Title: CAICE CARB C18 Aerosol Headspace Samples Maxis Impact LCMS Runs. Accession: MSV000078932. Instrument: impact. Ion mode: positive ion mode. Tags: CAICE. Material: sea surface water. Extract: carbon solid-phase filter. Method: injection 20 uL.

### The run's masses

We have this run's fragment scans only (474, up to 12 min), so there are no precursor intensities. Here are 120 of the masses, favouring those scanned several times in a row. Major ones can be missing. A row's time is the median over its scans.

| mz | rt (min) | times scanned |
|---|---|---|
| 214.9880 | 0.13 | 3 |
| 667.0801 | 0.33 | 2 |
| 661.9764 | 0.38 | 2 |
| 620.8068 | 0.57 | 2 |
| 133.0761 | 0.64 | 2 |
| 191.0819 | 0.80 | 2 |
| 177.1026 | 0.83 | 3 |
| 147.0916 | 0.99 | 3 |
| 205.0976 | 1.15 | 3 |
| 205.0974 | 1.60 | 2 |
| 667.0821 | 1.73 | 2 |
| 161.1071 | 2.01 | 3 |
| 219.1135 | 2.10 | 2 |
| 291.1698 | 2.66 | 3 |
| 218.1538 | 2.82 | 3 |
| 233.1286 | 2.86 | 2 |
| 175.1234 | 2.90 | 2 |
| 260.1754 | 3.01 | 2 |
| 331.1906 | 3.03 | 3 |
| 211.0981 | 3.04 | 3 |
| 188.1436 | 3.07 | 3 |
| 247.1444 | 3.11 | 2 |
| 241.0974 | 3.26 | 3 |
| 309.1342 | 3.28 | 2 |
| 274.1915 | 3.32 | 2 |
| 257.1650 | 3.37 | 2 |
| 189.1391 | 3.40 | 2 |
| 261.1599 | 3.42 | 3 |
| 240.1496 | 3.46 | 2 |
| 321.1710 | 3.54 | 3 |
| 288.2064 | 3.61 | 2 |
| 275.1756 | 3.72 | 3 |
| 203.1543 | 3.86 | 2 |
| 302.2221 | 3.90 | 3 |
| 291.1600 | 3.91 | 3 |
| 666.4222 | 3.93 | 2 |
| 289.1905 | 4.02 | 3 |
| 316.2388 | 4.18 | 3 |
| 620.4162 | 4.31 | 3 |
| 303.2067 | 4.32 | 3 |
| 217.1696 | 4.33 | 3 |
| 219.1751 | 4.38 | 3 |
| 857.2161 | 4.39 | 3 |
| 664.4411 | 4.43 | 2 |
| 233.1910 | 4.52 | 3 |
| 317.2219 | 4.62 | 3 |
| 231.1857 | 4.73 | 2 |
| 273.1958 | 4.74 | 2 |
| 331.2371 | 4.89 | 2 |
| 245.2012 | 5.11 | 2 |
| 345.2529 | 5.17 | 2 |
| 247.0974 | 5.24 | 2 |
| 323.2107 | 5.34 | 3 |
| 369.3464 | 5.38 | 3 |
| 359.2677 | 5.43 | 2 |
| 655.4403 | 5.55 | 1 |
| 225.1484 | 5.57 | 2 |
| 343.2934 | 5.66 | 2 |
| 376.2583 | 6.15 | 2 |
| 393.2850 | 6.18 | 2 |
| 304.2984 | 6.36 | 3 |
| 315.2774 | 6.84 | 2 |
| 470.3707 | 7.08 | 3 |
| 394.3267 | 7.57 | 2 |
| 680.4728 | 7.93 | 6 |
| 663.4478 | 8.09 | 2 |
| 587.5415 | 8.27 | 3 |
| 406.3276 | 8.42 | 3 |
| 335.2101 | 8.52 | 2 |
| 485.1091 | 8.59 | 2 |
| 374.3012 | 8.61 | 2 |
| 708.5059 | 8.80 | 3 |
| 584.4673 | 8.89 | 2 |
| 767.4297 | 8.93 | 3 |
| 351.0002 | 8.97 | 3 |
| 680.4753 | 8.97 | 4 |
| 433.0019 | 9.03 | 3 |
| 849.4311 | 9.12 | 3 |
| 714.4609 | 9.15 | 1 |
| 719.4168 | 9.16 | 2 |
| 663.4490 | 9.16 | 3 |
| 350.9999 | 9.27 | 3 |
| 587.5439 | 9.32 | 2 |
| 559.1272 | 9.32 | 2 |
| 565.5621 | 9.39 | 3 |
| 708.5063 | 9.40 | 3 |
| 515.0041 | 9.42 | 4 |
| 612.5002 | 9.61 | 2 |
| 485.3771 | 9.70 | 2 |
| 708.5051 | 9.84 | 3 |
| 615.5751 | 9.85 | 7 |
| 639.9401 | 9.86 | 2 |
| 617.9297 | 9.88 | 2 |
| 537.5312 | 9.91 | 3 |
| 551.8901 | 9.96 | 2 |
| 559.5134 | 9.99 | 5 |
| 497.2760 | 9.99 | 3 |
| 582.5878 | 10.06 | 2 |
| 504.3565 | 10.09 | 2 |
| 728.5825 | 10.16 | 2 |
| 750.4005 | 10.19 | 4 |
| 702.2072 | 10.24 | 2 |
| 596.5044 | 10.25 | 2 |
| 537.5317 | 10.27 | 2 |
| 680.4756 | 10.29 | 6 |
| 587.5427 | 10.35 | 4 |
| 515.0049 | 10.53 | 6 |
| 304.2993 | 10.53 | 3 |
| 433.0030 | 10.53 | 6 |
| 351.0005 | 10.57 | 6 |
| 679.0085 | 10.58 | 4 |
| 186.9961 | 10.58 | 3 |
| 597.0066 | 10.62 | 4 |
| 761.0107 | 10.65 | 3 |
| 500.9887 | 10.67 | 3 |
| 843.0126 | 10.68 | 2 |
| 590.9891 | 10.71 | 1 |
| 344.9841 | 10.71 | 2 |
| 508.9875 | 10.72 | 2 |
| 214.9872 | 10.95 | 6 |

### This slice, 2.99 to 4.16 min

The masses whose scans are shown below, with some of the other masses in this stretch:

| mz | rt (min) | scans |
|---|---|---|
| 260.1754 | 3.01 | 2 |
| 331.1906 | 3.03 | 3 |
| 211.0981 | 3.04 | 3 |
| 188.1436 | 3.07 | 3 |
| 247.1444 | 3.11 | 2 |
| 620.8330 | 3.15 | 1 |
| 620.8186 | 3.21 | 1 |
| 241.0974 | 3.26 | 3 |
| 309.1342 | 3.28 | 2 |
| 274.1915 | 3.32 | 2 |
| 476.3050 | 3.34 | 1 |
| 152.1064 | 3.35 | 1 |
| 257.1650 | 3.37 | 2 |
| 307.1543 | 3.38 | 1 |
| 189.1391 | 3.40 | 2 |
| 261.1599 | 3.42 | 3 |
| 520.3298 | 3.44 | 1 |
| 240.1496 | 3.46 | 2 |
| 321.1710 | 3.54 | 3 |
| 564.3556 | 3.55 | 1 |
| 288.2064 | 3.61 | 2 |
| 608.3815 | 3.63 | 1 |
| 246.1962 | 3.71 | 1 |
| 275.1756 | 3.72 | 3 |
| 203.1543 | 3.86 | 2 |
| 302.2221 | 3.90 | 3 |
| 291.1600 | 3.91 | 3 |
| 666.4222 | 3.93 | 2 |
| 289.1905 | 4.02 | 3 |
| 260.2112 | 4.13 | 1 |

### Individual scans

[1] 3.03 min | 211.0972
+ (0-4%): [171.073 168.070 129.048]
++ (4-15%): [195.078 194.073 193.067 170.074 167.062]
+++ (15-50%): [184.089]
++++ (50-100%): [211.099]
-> The ion is C12H11N4+. A better scan would help confirm this.

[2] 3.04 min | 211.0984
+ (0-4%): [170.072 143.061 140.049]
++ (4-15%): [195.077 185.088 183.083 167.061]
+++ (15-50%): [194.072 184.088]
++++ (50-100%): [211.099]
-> Tentatively 2,3-Phenazinediamine, Nc1cc2nc3ccccc3nc2cc1N or a related isomer (C12H10N4, [M+H]+). (p = 0.56). Likely class: Diazanaphthalenes.
Peaks: m/z 140.049 C10H6N+ loss of C2H5N3 | m/z 143.061 C9H7N2+ loss of C3H4N2 | m/z 167.061 C11H7N2+ loss of CH4N2 | m/z 170.072 C10H8N3+ loss of C2H3N | m/z 184.088 C11H10N3+ loss of HCN | m/z 194.072 C12H8N3+ loss of NH3 | m/z 211.099 C12H11N4+ (precursor)
Possible structures for C12H10N4 [M+H]+ (probability): 2,3-Phenazinediamine, Nc1cc2nc3ccccc3nc2cc1N (0.47) | phenazine-2,8-diamine, Nc1ccc2nc3ccc(N)cc3nc2c1 (0.05) | phenazine-2,7-diamine, Nc1ccc2nc3cc(N)ccc3nc2c1 (0.05) | phenazine-1,3-diamine, Nc1cc(N)c2nc3ccccc3nc2c1 (0.03) | other (0.40)

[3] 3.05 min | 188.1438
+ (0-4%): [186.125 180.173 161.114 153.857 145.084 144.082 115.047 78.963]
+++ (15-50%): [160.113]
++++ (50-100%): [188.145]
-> Tentative composition C13H18N+. (p = 0.60).
Peaks: m/z 144.082 C10H10N+ loss of C3H8 | m/z 160.113 C11H14N+ loss of C2H4 | m/z 188.145 C13H18N+ (precursor)

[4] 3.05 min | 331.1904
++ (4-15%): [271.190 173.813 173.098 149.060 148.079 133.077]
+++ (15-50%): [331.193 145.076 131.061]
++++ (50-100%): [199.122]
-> Tentative composition C21H23N4+. (p = 0.57).
Peaks: m/z 131.061 C8H7N2+ | m/z 133.077 C8H9N2+ loss of C13H14N2 | m/z 145.076 C9H9N2+ loss of C12H14N2 | m/z 199.122 C13H15N2+ loss of C8H8N2 | m/z 331.193 C21H23N4+ (precursor)

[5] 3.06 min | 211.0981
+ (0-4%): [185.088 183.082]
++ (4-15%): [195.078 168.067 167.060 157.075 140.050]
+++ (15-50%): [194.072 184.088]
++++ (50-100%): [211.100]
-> Tentatively 2,3-Phenazinediamine, Nc1cc2nc3ccccc3nc2cc1N or a related isomer (C12H10N4, [M+H]+). (p = 0.56). Likely class: Diazanaphthalenes.
Peaks: m/z 140.050 C10H6N+ loss of C2H5N3 | m/z 157.075 C10H9N2+ loss of C2H2N2 | m/z 167.060 C11H7N2+ loss of CH4N2 | m/z 184.088 C11H10N3+ loss of HCN | m/z 194.072 C12H8N3+ loss of NH3 | m/z 211.100 C12H11N4+ (precursor)
Possible structures for C12H10N4 [M+H]+ (probability): 2,3-Phenazinediamine, Nc1cc2nc3ccccc3nc2cc1N (0.47) | phenazine-2,8-diamine, Nc1ccc2nc3ccc(N)cc3nc2c1 (0.05) | phenazine-2,7-diamine, Nc1ccc2nc3cc(N)ccc3nc2c1 (0.05) | phenazine-1,3-diamine, Nc1cc(N)c2nc3ccccc3nc2c1 (0.03) | other (0.40)

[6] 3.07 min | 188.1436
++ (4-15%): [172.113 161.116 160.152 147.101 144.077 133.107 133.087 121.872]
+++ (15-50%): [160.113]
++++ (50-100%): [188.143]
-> The ion is C13H18N+. A better scan would help confirm this.

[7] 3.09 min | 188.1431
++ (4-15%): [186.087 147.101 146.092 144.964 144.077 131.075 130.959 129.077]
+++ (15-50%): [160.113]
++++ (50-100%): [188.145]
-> The ion is C13H18N+. A better scan would help confirm this.

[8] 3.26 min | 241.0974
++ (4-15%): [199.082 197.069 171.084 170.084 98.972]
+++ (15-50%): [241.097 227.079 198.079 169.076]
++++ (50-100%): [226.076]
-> C14H13N2O2+; most likely C14H12N2O2 as [M+H]+. No structure assigned. A better scan would help confirm this. (p = 0.77).
Peaks: m/z 169.076 C11H9N2+ loss of C3H4O2 | m/z 197.069 C12H9N2O+ loss of C2H4O | m/z 241.097 C14H13N2O2+ (precursor)

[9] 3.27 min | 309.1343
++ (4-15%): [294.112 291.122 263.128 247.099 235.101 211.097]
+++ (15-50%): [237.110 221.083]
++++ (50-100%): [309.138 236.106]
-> Likely metal adduct ion. (p = 0.65)

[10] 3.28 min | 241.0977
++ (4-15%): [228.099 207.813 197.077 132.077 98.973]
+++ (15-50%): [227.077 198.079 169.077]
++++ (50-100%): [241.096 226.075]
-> C14H13N2O2+; most likely C14H12N2O2 as [M+H]+. No structure assigned. A better scan would help confirm this. (p = 0.77).
Peaks: m/z 169.077 C11H9N2+ loss of C3H4O2 | m/z 241.096 C14H13N2O2+ (precursor)

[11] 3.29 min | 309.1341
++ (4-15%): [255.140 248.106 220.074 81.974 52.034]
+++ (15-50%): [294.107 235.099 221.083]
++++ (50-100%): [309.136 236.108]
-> Ranked ion formulas (unconfirmed): C16H22ClN2O2+ 0.16. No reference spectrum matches.

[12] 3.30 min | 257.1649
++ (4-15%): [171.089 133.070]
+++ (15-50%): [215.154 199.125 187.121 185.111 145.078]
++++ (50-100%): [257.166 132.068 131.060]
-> C16H21N2O+; most likely C16H20N2O as [M+H]+. No structure assigned. (p = 0.94). Likely class: Benzimidazoles.
Peaks: m/z 131.060 C8H7N2+ loss of C8H14O | m/z 145.078 C9H9N2+ loss of C7H12O | m/z 187.121 C12H15N2+ loss of C4H6O | m/z 199.125 C13H15N2+ loss of C3H6O | m/z 215.154 C14H19N2+ loss of C2H2O | m/z 257.166 C16H21N2O+ (precursor)

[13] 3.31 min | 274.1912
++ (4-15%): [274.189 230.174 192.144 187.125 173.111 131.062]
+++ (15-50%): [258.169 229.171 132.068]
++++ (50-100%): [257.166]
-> Comes out with scan 12, and the two masses fit one molecule, C16H20N2O, as [M+H]+ there and [M+NH4]+ here. The ion is then C16H24N3O+.
Peaks: m/z 131.062 C8H7N2+ loss of C8H17NO | m/z 187.125 C12H15N2+ loss of C4H9NO | m/z 229.171 C15H21N2+ loss of CH3NO | m/z 257.166 C16H21N2O+ loss of NH3 | m/z 274.189 C16H24N3O+ (precursor)
Possible structures for C16H23N3O [M+H]+ (probability): NC(=O)CCCCCCCCc1nc2ccccc2[nH]1 (in silico) (0.16) | other (0.84)

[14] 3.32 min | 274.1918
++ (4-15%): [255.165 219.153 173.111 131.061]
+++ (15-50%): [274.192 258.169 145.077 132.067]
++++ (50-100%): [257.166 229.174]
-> Appears at about the same time as scan 12, and together they fit one molecule, C16H20N2O, as [M+H]+ there and [M+NH4]+ here. So this ion is probably C16H24N3O+.
Peaks: m/z 131.061 C8H7N2+ loss of C8H17NO | m/z 145.077 C9H9N2+ loss of C7H15NO | m/z 257.166 C16H21N2O+ loss of NH3 | m/z 274.192 C16H24N3O+ (precursor)

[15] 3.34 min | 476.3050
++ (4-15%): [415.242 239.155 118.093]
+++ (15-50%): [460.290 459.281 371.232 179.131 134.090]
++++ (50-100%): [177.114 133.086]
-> [M+NH4]+ of C20H42O11, probably decaethylene glycol, OCCOCCOCCOCCOCCOCCOCCOCCOCCOCCO. (p = 0.83).
Peaks: m/z 133.086 C6H13O3+ | m/z 177.114 C8H17O4+ | m/z 459.281 C20H43O11+ loss of NH3
Possible structures for C20H42O11 [M+NH4]+ (probability): decaethylene glycol, OCCOCCOCCOCCOCCOCCOCCOCCOCCOCCO (0.83) | other (0.17)

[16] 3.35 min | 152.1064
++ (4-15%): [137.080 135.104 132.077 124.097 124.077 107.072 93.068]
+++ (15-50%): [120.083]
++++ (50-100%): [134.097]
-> C9H14NO+; most likely C9H13NO as [M+H]+. No structure assigned. (p = 0.95).
Peaks: m/z 124.077 C7H10NO+ loss of C2H4 | m/z 134.097 C9H12N+ loss of H2O
Possible structures for C9H13NO [M+H]+ (probability): Halostachine, CNCC(O)c1ccccc1 (0.15) | OC1CCC2=C1NCCC=C2 (in silico) (0.07) | other (0.78)

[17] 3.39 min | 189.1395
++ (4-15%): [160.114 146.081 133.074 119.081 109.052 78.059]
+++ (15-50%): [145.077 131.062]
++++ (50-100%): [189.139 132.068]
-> Tentatively 2-pentyl-1H-benzimidazole, CCCCCc1nc2ccccc2[nH]1 (C12H16N2, [M+H]+). A better scan would help confirm this. (p = 0.58).
Peaks: m/z 131.062 C8H7N2+ loss of C4H10 | m/z 145.077 C9H9N2+ loss of C3H8
Possible structures for C12H16N2 [M+H]+ (probability): 2-pentyl-1H-benzimidazole, CCCCCc1nc2ccccc2[nH]1 (0.58) | 2-(3-methylbutyl)-1H-pyrrolo[2,3-b]pyridine, CC(C)CCc1cc2cccnc2[nH]1 (0.05) | other (0.37)

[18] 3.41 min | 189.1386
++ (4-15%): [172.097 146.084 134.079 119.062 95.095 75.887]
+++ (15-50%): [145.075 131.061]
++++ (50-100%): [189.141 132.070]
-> Tentatively 2-pentyl-1H-benzimidazole, CCCCCc1nc2ccccc2[nH]1 (C12H16N2, [M+H]+). A better scan would help confirm this. (p = 0.57).
Peaks: m/z 131.061 C8H7N2+ loss of C4H10 | m/z 145.075 C9H9N2+ loss of C3H8 | m/z 189.141 C12H17N2+ (precursor)
Possible structures for C12H16N2 [M+H]+ (probability): 2-pentyl-1H-benzimidazole, CCCCCc1nc2ccccc2[nH]1 (0.57) | 2-(3-methylbutyl)-1H-pyrrolo[2,3-b]pyridine, CC(C)CCc1cc2cccnc2[nH]1 (0.05) | other (0.38)

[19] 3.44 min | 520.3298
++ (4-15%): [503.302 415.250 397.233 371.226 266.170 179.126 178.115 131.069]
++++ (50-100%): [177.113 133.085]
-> [M+NH4]+ of C22H46O12, probably undecaethylene glycol, OCCOCCOCCOCCOCCOCCOCCOCCOCCOCCOCCO. (p = 0.83). Likely class: Organooxygen compounds.
Peaks: m/z 131.069 C6H11O3+ | m/z 133.085 C6H13O3+ | m/z 177.113 C8H17O4+ | m/z 179.126 C8H19O4+ | m/z 371.226 C16H35O9+ loss of C6H15NO3 | m/z 415.250 C18H39O10+ loss of C4H11NO2 | m/z 503.302 C22H47O12+ loss of NH3
Possible structures for C22H46O12 [M+NH4]+ (probability): undecaethylene glycol, OCCOCCOCCOCCOCCOCCOCCOCCOCCOCCOCCO (0.83) | other (0.17)

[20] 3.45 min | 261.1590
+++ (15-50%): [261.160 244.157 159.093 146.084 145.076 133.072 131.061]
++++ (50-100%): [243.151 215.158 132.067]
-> C15H21N2O2+; most likely C15H20N2O2 as [M+H]+. No structure assigned. (p = 0.74).
Peaks: m/z 131.061 C8H7N2+ loss of C7H14O2 | m/z 145.076 C9H9N2+ loss of C6H12O2 | m/z 159.093 C10H11N2+ loss of C5H10O2 | m/z 243.151 C15H19N2O+ loss of H2O | m/z 261.160 C15H21N2O2+ (precursor)

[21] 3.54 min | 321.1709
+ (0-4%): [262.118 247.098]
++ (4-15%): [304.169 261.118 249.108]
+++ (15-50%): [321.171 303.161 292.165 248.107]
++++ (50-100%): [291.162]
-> Likely metal adduct ion. (p = 0.63)

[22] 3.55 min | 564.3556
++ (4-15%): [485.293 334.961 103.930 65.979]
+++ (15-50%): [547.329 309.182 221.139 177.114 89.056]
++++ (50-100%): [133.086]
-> Tentative composition C24H54NO13+. (p = 0.75). Likely class: Organooxygen compounds.
Peaks: m/z 133.086 C6H13O3+ | m/z 221.139 C10H21O5+ | m/z 309.182 C21H25O2+ | m/z 485.293 C22H45O11+ | m/z 547.329 C24H51O13+ loss of NH3

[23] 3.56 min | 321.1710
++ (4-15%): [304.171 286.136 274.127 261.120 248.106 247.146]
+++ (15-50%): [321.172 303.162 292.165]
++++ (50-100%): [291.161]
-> Likely metal adduct ion. (p = 0.63)

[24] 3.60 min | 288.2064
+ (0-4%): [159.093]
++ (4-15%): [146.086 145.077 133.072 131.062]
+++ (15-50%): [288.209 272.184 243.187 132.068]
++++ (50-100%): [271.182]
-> C17H26N3O+; most likely C17H25N3O as [M+H]+. No structure assigned. (p = 0.97).
Peaks: m/z 131.062 C8H7N2+ loss of C9H19NO | m/z 145.077 C9H9N2+ loss of C8H17NO | m/z 243.187 C16H23N2+ loss of CH3NO | m/z 271.182 C17H23N2O+ loss of NH3 | m/z 288.209 C17H26N3O+ (precursor)
Possible structures for C17H25N3O [M+H]+ (probability): NC(=O)CCCCCCCCCc1nc2ccccc2[nH]1 (in silico) (0.14) | other (0.86)

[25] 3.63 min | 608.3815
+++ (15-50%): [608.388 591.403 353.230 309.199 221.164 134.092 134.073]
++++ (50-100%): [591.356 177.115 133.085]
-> Tentative composition C26H58NO14+. (p = 0.75). Likely class: Organooxygen compounds.
Peaks: m/z 133.085 C6H13O3+ | m/z 591.356 C26H55O14+ loss of NH3 | m/z 608.388 C26H58NO14+ (precursor)

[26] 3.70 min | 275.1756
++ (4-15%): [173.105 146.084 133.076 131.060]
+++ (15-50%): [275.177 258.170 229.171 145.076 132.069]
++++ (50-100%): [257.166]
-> Tentatively 9-(1H-benzimidazol-2-yl)nonanoic acid, O=C(O)CCCCCCCCc1nc2ccccc2[nH]1 (C16H22N2O2, [M+H]+). (p = 0.69).
Peaks: m/z 131.060 C8H7N2+ loss of C8H16O2 | m/z 133.076 C8H9N2+ loss of C8H14O2 | m/z 145.076 C9H9N2+ loss of C7H14O2 | m/z 229.171 C15H21N2+ loss of CH2O2 | m/z 257.166 C16H21N2O+ loss of H2O | m/z 275.177 C16H23N2O2+ (precursor)
Possible structures for C16H22N2O2 [M+H]+ (probability): 9-(1H-benzimidazol-2-yl)nonanoic acid, O=C(O)CCCCCCCCc1nc2ccccc2[nH]1 (0.69) | other (0.31)

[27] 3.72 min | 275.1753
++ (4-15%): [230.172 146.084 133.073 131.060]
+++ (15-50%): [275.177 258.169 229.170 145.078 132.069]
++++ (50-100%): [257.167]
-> [M+H]+ of C16H22N2O2, probably 9-(1H-benzimidazol-2-yl)nonanoic acid, O=C(O)CCCCCCCCc1nc2ccccc2[nH]1. (p = 0.71).
Peaks: m/z 131.060 C8H7N2+ loss of C8H16O2 | m/z 145.078 C9H9N2+ loss of C7H14O2 | m/z 229.170 C15H21N2+ loss of CH2O2 | m/z 257.167 C16H21N2O+ loss of H2O | m/z 275.177 C16H23N2O2+ (precursor)
Possible structures for C16H22N2O2 [M+H]+ (probability): 9-(1H-benzimidazol-2-yl)nonanoic acid, O=C(O)CCCCCCCCc1nc2ccccc2[nH]1 (0.71) | other (0.29)

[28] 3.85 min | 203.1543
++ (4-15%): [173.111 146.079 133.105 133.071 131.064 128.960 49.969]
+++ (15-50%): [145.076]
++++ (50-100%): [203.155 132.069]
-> C13H19N2+; most likely C13H18N2 as [M+H]+. No structure assigned. A better scan would help confirm this. (p = 0.82).
Peaks: m/z 145.076 C9H9N2+ loss of C4H10 | m/z 203.155 C13H19N2+ (precursor)
Possible structures for C13H18N2 [M+H]+ (probability): 2-hexyl-1H-benzimidazole, CCCCCCc1nc2ccccc2[nH]1 (0.17) | other (0.83)

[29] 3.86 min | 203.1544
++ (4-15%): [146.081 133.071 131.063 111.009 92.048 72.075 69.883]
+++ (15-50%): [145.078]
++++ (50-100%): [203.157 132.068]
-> C13H19N2+; most likely C13H18N2 as [M+H]+. No structure assigned. A better scan would help confirm this. (p = 0.82).
Peaks: m/z 92.048 C6H6N+ loss of C7H13N | m/z 145.078 C9H9N2+ loss of C4H10 | m/z 203.157 C13H19N2+ (precursor)
Possible structures for C13H18N2 [M+H]+ (probability): 2-hexyl-1H-benzimidazole, CCCCCCc1nc2ccccc2[nH]1 (0.17) | other (0.83)

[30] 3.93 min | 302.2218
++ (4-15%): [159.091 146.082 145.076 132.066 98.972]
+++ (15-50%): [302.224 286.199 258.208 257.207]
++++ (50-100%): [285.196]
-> C18H28N3O+; most likely C18H27N3O as [M+H]+. No structure assigned. (p = 0.89).
Peaks: m/z 145.076 C9H9N2+ loss of C9H19NO | m/z 159.091 C10H11N2+ loss of C8H17NO | m/z 285.196 C18H25N2O+ loss of NH3 | m/z 302.224 C18H28N3O+ (precursor)
Possible structures for C18H27N3O [M+H]+ (probability): NC(=O)CCCCCCCCCCc1nc2ccccc2[nH]1 (in silico) (0.21) | other (0.79)

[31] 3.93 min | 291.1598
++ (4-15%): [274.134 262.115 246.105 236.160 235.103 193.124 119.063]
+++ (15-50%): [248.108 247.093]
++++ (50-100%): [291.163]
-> The ion is C18H19N4+. A better scan would help confirm this.

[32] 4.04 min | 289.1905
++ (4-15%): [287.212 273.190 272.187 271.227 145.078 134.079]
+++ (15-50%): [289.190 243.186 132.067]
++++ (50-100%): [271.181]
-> C17H25N2O2+; most likely C17H24N2O2 as [M+H]+. No structure assigned. (p = 0.91).
Peaks: m/z 145.078 C9H9N2+ loss of C8H16O2 | m/z 243.186 C16H23N2+ loss of CH2O2 | m/z 271.181 C17H23N2O+ loss of H2O | m/z 289.190 C17H25N2O2+ (precursor)
Possible structures for C17H24N2O2 [M+H]+ (probability): O=C(O)CCCCCCCCCc1nc2ccccc2[nH]1 (in silico) (0.19) | other (0.81)

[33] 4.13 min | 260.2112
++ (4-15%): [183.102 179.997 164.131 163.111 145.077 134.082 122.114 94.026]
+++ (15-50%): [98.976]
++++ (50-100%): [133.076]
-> Ranked ion formulas (unconfirmed): C16H26N3+ 0.13. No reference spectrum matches.

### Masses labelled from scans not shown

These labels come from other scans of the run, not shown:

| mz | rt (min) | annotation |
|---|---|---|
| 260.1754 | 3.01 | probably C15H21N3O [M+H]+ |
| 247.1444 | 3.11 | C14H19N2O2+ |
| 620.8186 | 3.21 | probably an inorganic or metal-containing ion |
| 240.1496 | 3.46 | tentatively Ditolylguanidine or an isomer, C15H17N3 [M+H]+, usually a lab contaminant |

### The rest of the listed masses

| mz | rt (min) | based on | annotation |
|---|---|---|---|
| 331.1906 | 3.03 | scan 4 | tentatively C21H23N4+ |
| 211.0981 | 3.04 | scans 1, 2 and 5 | tentatively 2,3-Phenazinediamine or an isomer, C12H10N4 [M+H]+ |
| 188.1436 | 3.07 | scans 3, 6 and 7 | tentatively C13H18N+ |
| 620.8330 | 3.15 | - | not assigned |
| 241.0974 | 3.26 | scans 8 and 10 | probably C14H12N2O2 [M+H]+ |
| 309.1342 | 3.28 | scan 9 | probably a metal adduct ion |
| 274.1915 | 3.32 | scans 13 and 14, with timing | probably [M+NH4]+ of the molecule that gives 257.1650 (C16H20N2O) |
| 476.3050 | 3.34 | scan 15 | likely decaethylene glycol, C20H42O11 [M+NH4]+, usually a lab contaminant |
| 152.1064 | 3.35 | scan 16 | probably C9H13NO [M+H]+ |
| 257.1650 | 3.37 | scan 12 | probably C16H20N2O [M+H]+ |
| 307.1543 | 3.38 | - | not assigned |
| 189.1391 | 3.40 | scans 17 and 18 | tentatively 2-pentyl-1H-benzimidazole, C12H16N2 [M+H]+ |
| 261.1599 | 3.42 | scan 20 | probably C15H20N2O2 [M+H]+ |
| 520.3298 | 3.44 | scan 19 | likely undecaethylene glycol, C22H46O12 [M+NH4]+, usually a lab contaminant |
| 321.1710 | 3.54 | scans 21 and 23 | probably a metal adduct ion |
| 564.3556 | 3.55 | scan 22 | tentatively C24H54NO13+ |
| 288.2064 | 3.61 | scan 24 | probably C17H25N3O [M+H]+ |
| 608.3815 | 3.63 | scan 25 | tentatively C26H58NO14+ |
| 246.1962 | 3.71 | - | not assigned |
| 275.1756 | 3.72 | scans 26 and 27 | likely 9-(1H-benzimidazol-2-yl)nonanoic acid, C16H22N2O2 [M+H]+ |
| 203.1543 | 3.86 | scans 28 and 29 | probably C13H18N2 [M+H]+ |
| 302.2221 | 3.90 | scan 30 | probably C18H27N3O [M+H]+ |
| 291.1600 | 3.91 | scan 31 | probably C18H19N4+ |
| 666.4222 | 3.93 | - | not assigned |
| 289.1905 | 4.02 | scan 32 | probably C17H24N2O2 [M+H]+ |
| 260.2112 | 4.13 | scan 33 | not assigned |

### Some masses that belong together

- At 3.37 min, 2 masses probably come from one molecule, C16H20N2O: 257.1650 [M+H]+ and 274.1915 [M+NH4]+.